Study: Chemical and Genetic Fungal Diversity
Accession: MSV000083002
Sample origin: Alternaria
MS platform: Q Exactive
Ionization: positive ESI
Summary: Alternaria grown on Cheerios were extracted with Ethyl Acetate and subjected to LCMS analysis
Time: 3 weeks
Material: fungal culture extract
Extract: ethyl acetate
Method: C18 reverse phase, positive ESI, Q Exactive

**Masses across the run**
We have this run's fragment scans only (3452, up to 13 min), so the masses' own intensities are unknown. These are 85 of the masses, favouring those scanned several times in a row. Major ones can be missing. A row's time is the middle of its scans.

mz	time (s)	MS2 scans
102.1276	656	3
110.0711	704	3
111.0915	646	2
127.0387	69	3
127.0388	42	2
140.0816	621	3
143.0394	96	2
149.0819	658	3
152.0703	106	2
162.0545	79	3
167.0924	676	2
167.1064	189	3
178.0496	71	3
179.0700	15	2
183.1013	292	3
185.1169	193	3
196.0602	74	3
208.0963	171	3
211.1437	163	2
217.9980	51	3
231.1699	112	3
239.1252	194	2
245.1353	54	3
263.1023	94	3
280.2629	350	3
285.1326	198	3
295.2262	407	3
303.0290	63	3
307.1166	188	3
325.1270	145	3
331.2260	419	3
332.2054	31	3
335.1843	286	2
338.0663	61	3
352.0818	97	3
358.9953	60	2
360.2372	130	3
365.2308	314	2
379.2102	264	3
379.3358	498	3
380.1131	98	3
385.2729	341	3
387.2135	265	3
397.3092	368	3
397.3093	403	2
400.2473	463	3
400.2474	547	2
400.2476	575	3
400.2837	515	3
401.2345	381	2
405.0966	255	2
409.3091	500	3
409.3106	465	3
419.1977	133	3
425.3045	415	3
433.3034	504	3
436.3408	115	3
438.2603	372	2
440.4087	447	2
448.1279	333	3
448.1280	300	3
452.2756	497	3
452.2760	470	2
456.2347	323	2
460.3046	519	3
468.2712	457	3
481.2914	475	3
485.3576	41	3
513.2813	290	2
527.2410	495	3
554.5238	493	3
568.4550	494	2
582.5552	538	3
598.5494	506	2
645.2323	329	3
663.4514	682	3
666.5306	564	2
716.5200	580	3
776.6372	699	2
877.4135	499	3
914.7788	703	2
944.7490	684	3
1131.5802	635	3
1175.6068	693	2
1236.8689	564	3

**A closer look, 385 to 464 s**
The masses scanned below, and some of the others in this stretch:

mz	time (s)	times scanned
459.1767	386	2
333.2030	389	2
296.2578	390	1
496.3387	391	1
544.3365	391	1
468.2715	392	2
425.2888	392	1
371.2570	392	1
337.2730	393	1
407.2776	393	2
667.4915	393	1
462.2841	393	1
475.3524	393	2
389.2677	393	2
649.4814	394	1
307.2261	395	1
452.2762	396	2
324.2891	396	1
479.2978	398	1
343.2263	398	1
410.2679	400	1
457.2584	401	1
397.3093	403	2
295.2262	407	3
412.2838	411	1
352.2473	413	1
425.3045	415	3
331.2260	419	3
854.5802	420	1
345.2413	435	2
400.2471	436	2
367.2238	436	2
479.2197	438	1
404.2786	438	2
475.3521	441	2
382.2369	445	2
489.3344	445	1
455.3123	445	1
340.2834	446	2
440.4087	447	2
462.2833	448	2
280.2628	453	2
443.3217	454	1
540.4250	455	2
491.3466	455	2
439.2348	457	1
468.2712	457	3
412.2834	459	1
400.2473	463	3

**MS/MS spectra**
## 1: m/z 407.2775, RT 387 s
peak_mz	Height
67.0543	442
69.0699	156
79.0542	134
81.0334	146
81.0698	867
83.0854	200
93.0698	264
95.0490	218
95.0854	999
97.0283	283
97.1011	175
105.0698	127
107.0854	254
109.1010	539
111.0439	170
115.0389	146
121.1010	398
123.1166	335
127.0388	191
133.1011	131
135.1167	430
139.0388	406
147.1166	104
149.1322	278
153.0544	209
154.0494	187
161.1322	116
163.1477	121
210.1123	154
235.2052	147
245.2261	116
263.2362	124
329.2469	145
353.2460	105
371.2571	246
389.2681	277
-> Best ion formula, uncertain: C24H39O5+. Estimated probability 0.78.
Peaks: 67.0543 C5H7+ | 69.0699 C5H9+ | 79.0542 C6H7+ | 81.0334 C5H5O+ | 81.0698 C6H9+ | 83.0854 C6H11+ | 93.0698 C7H9+ | 95.0490 C6H7O+ | 95.0854 C7H11+ | 97.0283 C5H5O2+ | 97.1011 C7H13+ | 105.0698 C8H9+ | 107.0854 C8H11+ | 109.1010 C8H13+ | 111.0439 C6H7O2+ | 115.0389 C5H7O3+ | 123.1166 C9H15+ | 127.0388 C6H7O3+ | 133.1011 C10H13+ | 135.1167 C10H15+ | 139.0388 C7H7O3+ | 147.1166 C11H15+ | 149.1322 C11H17+ | 153.0544 C8H9O3+ | 161.1322 C12H17+ | 163.1477 C12H19+ | 235.2052 C16H27O+ | 245.2261 C18H29+ | 263.2362 C18H31O+ | 329.2469 C22H33O2+ loss of C2H6O3 | 353.2460 C24H33O2+ loss of 3 H2O | 371.2571 C24H35O3+ loss of 2 H2O | 389.2681 C24H37O4+ loss of H2O

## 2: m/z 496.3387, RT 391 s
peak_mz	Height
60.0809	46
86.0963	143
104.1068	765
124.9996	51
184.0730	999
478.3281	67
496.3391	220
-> lysophosphatidylcholine; LPC 16:0; C24H50NO7P; [M+H]+.
Peaks: 60.0809 C3H10N+ | 86.0963 C5H12N+ | 104.1068 C5H14NO+ | 124.9996 C2H6O4P+ | 184.0730 C5H15NO4P+ | 478.3281 C24H49NO6P+ loss of H2O | 496.3391 C24H51NO7P+ precursor

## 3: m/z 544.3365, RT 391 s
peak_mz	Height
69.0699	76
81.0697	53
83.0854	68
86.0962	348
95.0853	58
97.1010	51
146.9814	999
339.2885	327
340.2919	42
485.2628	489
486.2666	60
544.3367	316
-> [M+Na]+ of LPC 18:1, C26H52NO7P. Estimated probability 0.91.
Peaks: 69.0699 C5H9+ | 81.0697 C6H9+ | 83.0854 C6H11+ | 86.0962 C5H12N+ | 95.0853 C7H11+ | 97.1010 C7H13+ | 146.9814 C2H5NaO4P+ | 339.2885 C21H39O3+ | 485.2628 C23H43NaO7P+ loss of C3H9N | 544.3367 C26H52NNaO7P+ precursor

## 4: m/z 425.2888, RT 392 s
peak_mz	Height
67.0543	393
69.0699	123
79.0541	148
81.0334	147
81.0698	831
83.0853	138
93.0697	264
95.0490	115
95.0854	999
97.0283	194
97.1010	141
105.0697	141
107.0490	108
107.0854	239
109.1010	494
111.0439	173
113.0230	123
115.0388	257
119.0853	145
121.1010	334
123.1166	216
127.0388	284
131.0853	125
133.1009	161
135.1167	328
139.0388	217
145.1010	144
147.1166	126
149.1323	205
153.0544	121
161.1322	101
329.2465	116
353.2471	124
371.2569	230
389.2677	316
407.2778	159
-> Best ion formula, uncertain: C24H41O6+. Estimated probability 0.88.
Peaks: 67.0543 C5H7+ | 69.0699 C5H9+ | 79.0541 C6H7+ | 81.0334 C5H5O+ | 81.0698 C6H9+ | 83.0853 C6H11+ | 93.0697 C7H9+ | 95.0490 C6H7O+ | 95.0854 C7H11+ | 97.0283 C5H5O2+ | 97.1010 C7H13+ | 105.0697 C8H9+ | 107.0490 C7H7O+ | 107.0854 C8H11+ | 109.1010 C8H13+ | 111.0439 C6H7O2+ | 113.0230 C5H5O3+ | 115.0388 C5H7O3+ | 119.0853 C9H11+ | 123.1166 C9H15+ | 127.0388 C6H7O3+ | 131.0853 C10H11+ | 133.1009 C10H13+ | 135.1167 C10H15+ | 139.0388 C7H7O3+ | 145.1010 C11H13+ | 147.1166 C11H15+ | 149.1323 C11H17+ | 153.0544 C8H9O3+ | 161.1322 C12H17+ | 329.2465 C22H33O2+ | 353.2471 C24H33O2+ | 371.2569 C24H35O3+ loss of 3 H2O | 389.2677 C24H37O4+ loss of 2 H2O | 407.2778 C24H39O5+ loss of H2O

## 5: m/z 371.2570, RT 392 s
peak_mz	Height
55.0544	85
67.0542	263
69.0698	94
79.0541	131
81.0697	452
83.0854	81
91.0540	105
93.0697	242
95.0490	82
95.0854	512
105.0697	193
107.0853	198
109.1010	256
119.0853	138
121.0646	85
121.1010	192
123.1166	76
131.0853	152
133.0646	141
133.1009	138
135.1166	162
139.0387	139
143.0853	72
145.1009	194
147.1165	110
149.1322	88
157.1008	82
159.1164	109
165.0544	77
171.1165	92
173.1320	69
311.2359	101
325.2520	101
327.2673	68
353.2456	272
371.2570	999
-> Ion formula C24H35O3+; adduct and structure open. Estimated probability 1.00. Class: Steroids and steroid derivatives.
Peaks: 55.0544 C4H7+ | 67.0542 C5H7+ | 69.0698 C5H9+ | 79.0541 C6H7+ | 81.0697 C6H9+ | 83.0854 C6H11+ | 91.0540 C7H7+ | 93.0697 C7H9+ | 95.0490 C6H7O+ | 95.0854 C7H11+ | 105.0697 C8H9+ | 107.0853 C8H11+ | 109.1010 C8H13+ | 119.0853 C9H11+ | 121.0646 C8H9O+ | 123.1166 C9H15+ | 131.0853 C10H11+ | 133.0646 C9H9O+ | 133.1009 C10H13+ | 135.1166 C10H15+ | 139.0387 C7H7O3+ | 143.0853 C11H11+ | 145.1009 C11H13+ | 147.1165 C11H15+ | 149.1322 C11H17+ | 157.1008 C12H13+ | 159.1164 C12H15+ | 165.0544 C9H9O3+ | 171.1165 C13H15+ | 173.1320 C13H17+ | 311.2359 C22H31O+ loss of C2H4O2 | 325.2520 C23H33O+ loss of CH2O2 | 327.2673 C23H35O+ loss of CO2 | 371.2570 C24H35O3+ precursor

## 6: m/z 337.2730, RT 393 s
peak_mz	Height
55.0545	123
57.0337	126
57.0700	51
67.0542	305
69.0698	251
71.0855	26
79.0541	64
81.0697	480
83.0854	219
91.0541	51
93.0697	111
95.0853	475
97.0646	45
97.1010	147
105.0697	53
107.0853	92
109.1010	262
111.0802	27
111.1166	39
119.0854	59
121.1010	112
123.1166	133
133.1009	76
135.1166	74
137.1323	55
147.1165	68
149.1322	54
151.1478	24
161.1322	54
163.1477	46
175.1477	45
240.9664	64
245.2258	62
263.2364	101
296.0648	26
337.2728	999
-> [M+H-H2O]+ of MG 18:2, C21H38O4. Estimated probability 0.91.
Peaks: 55.0545 C4H7+ | 57.0337 C3H5O+ | 57.0700 C4H9+ | 67.0542 C5H7+ | 69.0698 C5H9+ | 71.0855 C5H11+ | 79.0541 C6H7+ | 81.0697 C6H9+ | 83.0854 C6H11+ | 91.0541 C7H7+ | 93.0697 C7H9+ | 95.0853 C7H11+ | 97.0646 C6H9O+ | 97.1010 C7H13+ | 105.0697 C8H9+ | 107.0853 C8H11+ | 109.1010 C8H13+ | 111.0802 C7H11O+ | 111.1166 C8H15+ | 119.0854 C9H11+ | 123.1166 C9H15+ | 133.1009 C10H13+ | 135.1166 C10H15+ | 137.1323 C10H17+ | 147.1165 C11H15+ | 149.1322 C11H17+ | 151.1478 C11H19+ | 161.1322 C12H17+ | 163.1477 C12H19+ | 175.1477 C13H19+ | 245.2258 C18H29+ loss of C3H8O3 | 263.2364 C18H31O+ loss of C3H6O2 | 337.2728 C21H37O3+ precursor

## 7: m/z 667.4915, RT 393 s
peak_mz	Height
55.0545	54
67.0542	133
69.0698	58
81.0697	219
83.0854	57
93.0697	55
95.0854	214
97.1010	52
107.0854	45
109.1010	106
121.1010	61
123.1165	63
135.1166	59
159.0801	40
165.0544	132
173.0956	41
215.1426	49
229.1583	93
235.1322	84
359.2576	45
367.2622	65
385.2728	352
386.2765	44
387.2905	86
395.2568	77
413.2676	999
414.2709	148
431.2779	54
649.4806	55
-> C42H67O6+ fits the precursor's mass; [M+H]+ of C42H66O6. Structure not assigned.
Peaks: 55.0545 C4H7+ | 67.0542 C5H7+ | 69.0698 C5H9+ | 81.0697 C6H9+ | 83.0854 C6H11+ | 93.0697 C7H9+ | 95.0854 C7H11+ | 97.1010 C7H13+ | 107.0854 C8H11+ | 109.1010 C8H13+ | 123.1165 C9H15+ | 135.1166 C10H15+ | 159.0801 C11H11O+ | 165.0544 C9H9O3+ | 173.0956 C12H13O+ | 215.1426 C15H19O+ | 229.1583 C16H21O+ | 235.1322 C14H19O3+ | 359.2576 C23H35O3+ | 367.2622 C25H35O2+ | 385.2728 C25H37O3+ | 395.2568 C26H35O3+ | 413.2676 C26H37O4+ | 431.2779 C26H39O5+ | 649.4806 C42H65O5+ loss of H2O

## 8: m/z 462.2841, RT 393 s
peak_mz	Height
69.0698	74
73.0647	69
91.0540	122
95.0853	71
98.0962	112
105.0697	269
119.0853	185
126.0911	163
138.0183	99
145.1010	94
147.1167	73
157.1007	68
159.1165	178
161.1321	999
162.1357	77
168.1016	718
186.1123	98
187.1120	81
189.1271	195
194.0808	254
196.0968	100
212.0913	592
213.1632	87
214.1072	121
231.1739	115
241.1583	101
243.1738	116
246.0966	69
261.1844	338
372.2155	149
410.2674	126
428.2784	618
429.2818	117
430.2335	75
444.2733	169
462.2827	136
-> Ion formula C26H40NO6+; adduct and structure open. Estimated probability 0.98.
Peaks: 69.0698 C5H9+ | 73.0647 C4H9O+ | 91.0540 C7H7+ | 95.0853 C7H11+ | 98.0962 C6H12N+ | 105.0697 C8H9+ | 119.0853 C9H11+ | 126.0911 C7H12NO+ | 138.0183 C6H4NO3+ | 145.1010 C11H13+ | 147.1167 C11H15+ | 157.1007 C12H13+ | 159.1165 C12H15+ | 161.1321 C12H17+ | 168.1016 C9H14NO2+ | 186.1123 C9H16NO3+ | 187.1120 C13H15O+ | 189.1271 C13H17O+ | 194.0808 C10H12NO3+ | 196.0968 C10H14NO3+ | 212.0913 C10H14NO4+ | 213.1632 C16H21+ | 214.1072 C10H16NO4+ | 231.1739 C16H23O+ | 241.1583 C17H21O+ | 243.1738 C17H23O+ | 246.0966 C10H16NO6+ | 261.1844 C17H25O2+ | 372.2155 C22H30NO4+ loss of C4H10O2 | 444.2733 C26H38NO5+ loss of H2O | 462.2827 C26H40NO6+ precursor

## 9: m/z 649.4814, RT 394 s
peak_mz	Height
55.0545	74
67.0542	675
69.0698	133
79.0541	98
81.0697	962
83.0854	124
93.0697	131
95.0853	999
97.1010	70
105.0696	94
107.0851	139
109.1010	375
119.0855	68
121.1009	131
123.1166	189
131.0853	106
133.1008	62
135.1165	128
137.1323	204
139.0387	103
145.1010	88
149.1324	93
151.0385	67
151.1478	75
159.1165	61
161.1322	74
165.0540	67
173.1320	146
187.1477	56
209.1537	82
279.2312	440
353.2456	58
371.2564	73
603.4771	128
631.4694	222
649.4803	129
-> Elutes with scan 7, and together they fit one molecule, C42H66O6, as [M+H]+ there and [M+H-H2O]+ here. That would make the ion C42H65O5+.
Peaks: 55.0545 C4H7+ | 67.0542 C5H7+ | 69.0698 C5H9+ | 79.0541 C6H7+ | 81.0697 C6H9+ | 83.0854 C6H11+ | 93.0697 C7H9+ | 95.0853 C7H11+ | 97.1010 C7H13+ | 105.0696 C8H9+ | 107.0851 C8H11+ | 109.1010 C8H13+ | 119.0855 C9H11+ | 123.1166 C9H15+ | 131.0853 C10H11+ | 133.1008 C10H13+ | 135.1165 C10H15+ | 137.1323 C10H17+ | 139.0387 C7H7O3+ | 145.1010 C11H13+ | 149.1324 C11H17+ | 151.0385 C8H7O3+ | 151.1478 C11H19+ | 159.1165 C12H15+ | 161.1322 C12H17+ | 165.0540 C9H9O3+ | 173.1320 C13H17+ | 187.1477 C14H19+ | 209.1537 C13H21O2+ | 279.2312 C18H31O2+ | 371.2564 C24H35O3+ | 603.4771 C41H63O3+ loss of CH2O2 | 631.4694 C42H63O4+ loss of H2O | 649.4803 C42H65O5+ precursor

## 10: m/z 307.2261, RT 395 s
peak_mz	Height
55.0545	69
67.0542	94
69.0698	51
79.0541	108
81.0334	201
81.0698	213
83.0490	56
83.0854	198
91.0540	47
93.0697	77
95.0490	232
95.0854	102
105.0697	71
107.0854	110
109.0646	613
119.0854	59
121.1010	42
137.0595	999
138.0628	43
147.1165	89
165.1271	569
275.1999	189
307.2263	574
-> Ion formula C19H31O3+; adduct and structure open. Estimated probability 1.00.
Peaks: 55.0545 C4H7+ | 67.0542 C5H7+ | 69.0698 C5H9+ | 79.0541 C6H7+ | 81.0334 C5H5O+ | 81.0698 C6H9+ | 83.0490 C5H7O+ | 83.0854 C6H11+ | 91.0540 C7H7+ | 93.0697 C7H9+ | 95.0490 C6H7O+ | 95.0854 C7H11+ | 105.0697 C8H9+ | 107.0854 C8H11+ | 109.0646 C7H9O+ | 119.0854 C9H11+ | 137.0595 C8H9O2+ | 147.1165 C11H15+ | 165.1271 C11H17O+ | 275.1999 C18H27O2+ loss of CH4O | 307.2263 C19H31O3+ precursor

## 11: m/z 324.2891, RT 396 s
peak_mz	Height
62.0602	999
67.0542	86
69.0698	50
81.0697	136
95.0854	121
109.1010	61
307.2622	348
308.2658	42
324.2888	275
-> [M+H]+ of NAE 18:2, C20H37NO2. Estimated probability 0.96.
Peaks: 62.0602 C2H8NO+ | 67.0542 C5H7+ | 69.0698 C5H9+ | 81.0697 C6H9+ | 95.0854 C7H11+ | 109.1010 C8H13+ | 307.2622 C20H35O2+ loss of NH3 | 324.2888 C20H38NO2+ precursor

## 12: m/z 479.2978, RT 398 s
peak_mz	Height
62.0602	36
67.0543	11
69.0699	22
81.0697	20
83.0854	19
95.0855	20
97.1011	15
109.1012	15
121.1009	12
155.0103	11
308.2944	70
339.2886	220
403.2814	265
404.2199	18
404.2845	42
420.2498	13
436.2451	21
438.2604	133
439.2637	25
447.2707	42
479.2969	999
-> Neutral losses: CH4O to 447.2707. By mass alone: 109.1012 C8H13+, 97.1011 C7H13+, 95.0855 C7H11+, 83.0854 C6H11+, 81.0697 C6H9+, 69.0699 C5H9+, 62.0602 C2H8NO+. No formula scored well. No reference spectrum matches.

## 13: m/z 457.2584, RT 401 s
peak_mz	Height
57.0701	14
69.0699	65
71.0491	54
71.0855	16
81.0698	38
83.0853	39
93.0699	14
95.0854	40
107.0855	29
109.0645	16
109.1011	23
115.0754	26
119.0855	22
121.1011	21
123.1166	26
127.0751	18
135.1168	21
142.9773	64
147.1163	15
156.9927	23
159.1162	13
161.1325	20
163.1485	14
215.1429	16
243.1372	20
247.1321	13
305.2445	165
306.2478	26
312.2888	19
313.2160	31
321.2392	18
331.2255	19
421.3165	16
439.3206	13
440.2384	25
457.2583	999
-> Best ion formula, uncertain: C27H37O6+. Another ion of the same compound would help confirm this. Estimated probability 0.67.
Peaks: 57.0701 C4H9+ | 69.0699 C5H9+ | 71.0491 C4H7O+ | 71.0855 C5H11+ | 81.0698 C6H9+ | 83.0853 C6H11+ | 93.0699 C7H9+ | 95.0854 C7H11+ | 107.0855 C8H11+ | 109.0645 C7H9O+ | 109.1011 C8H13+ | 115.0754 C6H11O2+ | 119.0855 C9H11+ | 123.1166 C9H15+ | 127.0751 C7H11O2+ | 135.1168 C10H15+ | 147.1163 C11H15+ | 159.1162 C12H15+ | 161.1325 C12H17+ | 163.1485 C12H19+ | 215.1429 C15H19O+ | 243.1372 C16H19O2+ | 247.1321 C15H19O3+ | 313.2160 C21H29O2+ | 331.2255 C21H31O3+ | 457.2583 C27H37O6+ precursor

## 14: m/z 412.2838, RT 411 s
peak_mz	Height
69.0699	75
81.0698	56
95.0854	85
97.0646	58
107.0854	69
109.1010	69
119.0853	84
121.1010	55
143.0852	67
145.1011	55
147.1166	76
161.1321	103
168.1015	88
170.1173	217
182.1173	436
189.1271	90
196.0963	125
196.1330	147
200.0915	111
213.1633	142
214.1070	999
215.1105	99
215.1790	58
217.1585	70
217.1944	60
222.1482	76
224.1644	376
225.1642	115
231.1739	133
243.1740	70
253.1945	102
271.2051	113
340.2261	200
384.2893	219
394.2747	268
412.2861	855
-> Likely formula C26H37NO3 ([M+H]+, ion C26H38NO3+). Estimated probability 0.86.
Peaks: 69.0699 C5H9+ | 81.0698 C6H9+ | 95.0854 C7H11+ | 97.0646 C6H9O+ | 107.0854 C8H11+ | 109.1010 C8H13+ | 119.0853 C9H11+ | 143.0852 C11H11+ | 145.1011 C11H13+ | 147.1166 C11H15+ | 161.1321 C12H17+ | 168.1015 C9H14NO2+ | 170.1173 C9H16NO2+ | 182.1173 C10H16NO2+ | 189.1271 C13H17O+ | 196.0963 C10H14NO3+ | 196.1330 C11H18NO2+ | 213.1633 C16H21+ | 215.1790 C16H23+ | 217.1585 C15H21O+ | 217.1944 C16H25+ | 222.1482 C13H20NO2+ | 224.1644 C13H22NO2+ | 225.1642 C17H21+ | 231.1739 C16H23O+ | 243.1740 C17H23O+ | 253.1945 C19H25+ | 271.2051 C19H27O+ | 340.2261 C22H30NO2+ loss of C4H8O | 384.2893 C25H38NO2+ loss of CO | 394.2747 C26H36NO2+ loss of H2O | 412.2861 C26H38NO3+ precursor

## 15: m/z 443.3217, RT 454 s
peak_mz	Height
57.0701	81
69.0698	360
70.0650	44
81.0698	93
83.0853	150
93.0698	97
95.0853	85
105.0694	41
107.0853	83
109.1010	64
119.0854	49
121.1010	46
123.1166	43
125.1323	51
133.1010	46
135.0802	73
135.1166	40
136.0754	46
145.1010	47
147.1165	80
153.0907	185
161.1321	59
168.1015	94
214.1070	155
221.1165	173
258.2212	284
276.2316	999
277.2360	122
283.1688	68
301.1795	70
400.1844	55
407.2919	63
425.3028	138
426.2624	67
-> By mass alone: 161.1321 C12H17+, 147.1165 C11H15+, 135.0802 C9H11O+, 125.1323 C9H17+, 109.1010 C8H13+, 107.0853 C8H11+, 95.0853 C7H11+, 93.0698 C7H9+, 83.0853 C6H11+, 81.0698 C6H9+, 69.0698 C5H9+, 57.0701 C4H9+. Formula candidates: C22H43N4O5+ 0.23. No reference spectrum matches.

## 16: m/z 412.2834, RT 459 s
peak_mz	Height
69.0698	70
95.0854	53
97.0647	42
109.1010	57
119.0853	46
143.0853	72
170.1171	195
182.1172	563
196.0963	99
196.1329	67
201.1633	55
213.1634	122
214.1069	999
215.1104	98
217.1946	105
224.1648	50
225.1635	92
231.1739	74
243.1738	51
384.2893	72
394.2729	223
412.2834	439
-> Ion formula C26H38NO3+; adduct and structure open. Estimated probability 0.99.
Peaks: 69.0698 C5H9+ | 95.0854 C7H11+ | 97.0647 C6H9O+ | 109.1010 C8H13+ | 119.0853 C9H11+ | 143.0853 C11H11+ | 170.1171 C9H16NO2+ | 182.1172 C10H16NO2+ | 196.0963 C10H14NO3+ | 196.1329 C11H18NO2+ | 201.1633 C15H21+ | 213.1634 C16H21+ | 217.1946 C16H25+ | 224.1648 C13H22NO2+ | 225.1635 C17H21+ | 231.1739 C16H23O+ | 243.1738 C17H23O+ | 384.2893 C25H38NO2+ loss of CO | 394.2729 C26H36NO2+ loss of H2O | 412.2834 C26H38NO3+ precursor

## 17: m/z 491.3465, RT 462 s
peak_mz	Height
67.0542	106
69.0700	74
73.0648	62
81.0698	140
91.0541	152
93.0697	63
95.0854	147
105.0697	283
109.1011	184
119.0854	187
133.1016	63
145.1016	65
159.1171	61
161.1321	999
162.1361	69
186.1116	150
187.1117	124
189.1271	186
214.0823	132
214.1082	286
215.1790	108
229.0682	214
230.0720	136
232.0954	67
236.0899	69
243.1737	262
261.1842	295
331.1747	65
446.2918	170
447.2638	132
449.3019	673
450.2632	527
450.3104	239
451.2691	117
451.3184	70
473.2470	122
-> Best ion formula, uncertain: C28H47N2O5+. Another ion of the same compound would help confirm this. Estimated probability 0.52.
Peaks: 67.0542 C5H7+ | 69.0700 C5H9+ | 73.0648 C4H9O+ | 81.0698 C6H9+ | 91.0541 C7H7+ | 93.0697 C7H9+ | 95.0854 C7H11+ | 105.0697 C8H9+ | 109.1011 C8H13+ | 119.0854 C9H11+ | 133.1016 C10H13+ | 145.1016 C11H13+ | 159.1171 C12H15+ | 161.1321 C12H17+ | 186.1116 C9H16NO3+ | 187.1117 C13H15O+ | 189.1271 C13H17O+ | 214.0823 C10H14O5+• | 215.1790 C16H23+ | 230.0720 C17H10O+• | 232.0954 C13H14NO3+ | 243.1737 C17H23O+ | 261.1842 C17H25O2+

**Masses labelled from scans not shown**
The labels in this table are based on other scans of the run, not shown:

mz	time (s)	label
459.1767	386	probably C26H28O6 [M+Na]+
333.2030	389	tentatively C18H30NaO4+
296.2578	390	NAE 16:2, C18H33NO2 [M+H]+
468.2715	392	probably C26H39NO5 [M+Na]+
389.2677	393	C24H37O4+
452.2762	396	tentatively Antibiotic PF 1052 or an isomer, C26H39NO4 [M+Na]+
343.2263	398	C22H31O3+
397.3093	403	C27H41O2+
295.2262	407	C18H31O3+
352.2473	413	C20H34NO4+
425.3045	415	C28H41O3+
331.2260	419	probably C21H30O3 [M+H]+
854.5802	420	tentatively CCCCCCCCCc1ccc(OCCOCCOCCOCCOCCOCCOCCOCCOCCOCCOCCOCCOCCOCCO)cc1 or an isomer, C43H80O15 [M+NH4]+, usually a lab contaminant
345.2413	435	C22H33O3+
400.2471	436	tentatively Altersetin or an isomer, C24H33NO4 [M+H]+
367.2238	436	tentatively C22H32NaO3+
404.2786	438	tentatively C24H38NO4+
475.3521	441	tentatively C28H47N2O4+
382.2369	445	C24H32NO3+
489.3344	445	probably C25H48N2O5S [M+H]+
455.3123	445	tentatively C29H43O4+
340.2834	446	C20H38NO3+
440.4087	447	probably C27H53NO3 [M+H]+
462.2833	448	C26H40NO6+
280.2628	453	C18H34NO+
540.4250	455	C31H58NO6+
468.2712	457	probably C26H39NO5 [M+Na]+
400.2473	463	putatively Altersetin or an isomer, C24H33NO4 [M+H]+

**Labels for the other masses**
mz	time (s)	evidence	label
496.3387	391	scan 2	LPC 16:0, C24H50NO7P [M+H]+
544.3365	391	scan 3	LPC 18:1, C26H52NO7P [M+Na]+
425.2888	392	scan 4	tentatively C24H41O6+
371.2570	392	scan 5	C24H35O3+
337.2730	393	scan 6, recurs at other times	MG 18:2, C21H38O4 [M+H-H2O]+ (perhaps background, or a peak's tail)
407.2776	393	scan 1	tentatively C24H39O5+
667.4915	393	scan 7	probably C42H66O6 [M+H]+
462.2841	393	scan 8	C26H40NO6+
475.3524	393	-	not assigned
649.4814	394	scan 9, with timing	probably [M+H-H2O]+ of the molecule that gives 667.4915 (C42H66O6)
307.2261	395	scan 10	C19H31O3+
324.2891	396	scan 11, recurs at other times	NAE 18:2, C20H37NO2 [M+H]+ (perhaps background, or a peak's tail)
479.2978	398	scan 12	not assigned
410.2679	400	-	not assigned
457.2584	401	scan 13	tentatively C27H37O6+
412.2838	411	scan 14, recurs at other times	probably C26H37NO3 [M+H]+ (perhaps background, or a peak's tail)
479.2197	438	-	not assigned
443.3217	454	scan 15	not assigned
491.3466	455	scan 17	tentatively C28H47N2O5+
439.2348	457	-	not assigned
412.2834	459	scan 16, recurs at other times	C26H38NO3+ (perhaps background, or a peak's tail)

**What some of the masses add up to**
- At 393 s, 2 masses probably come from one molecule, C42H66O6: 667.4915 [M+H]+ and 649.4814 [M+H-H2O]+.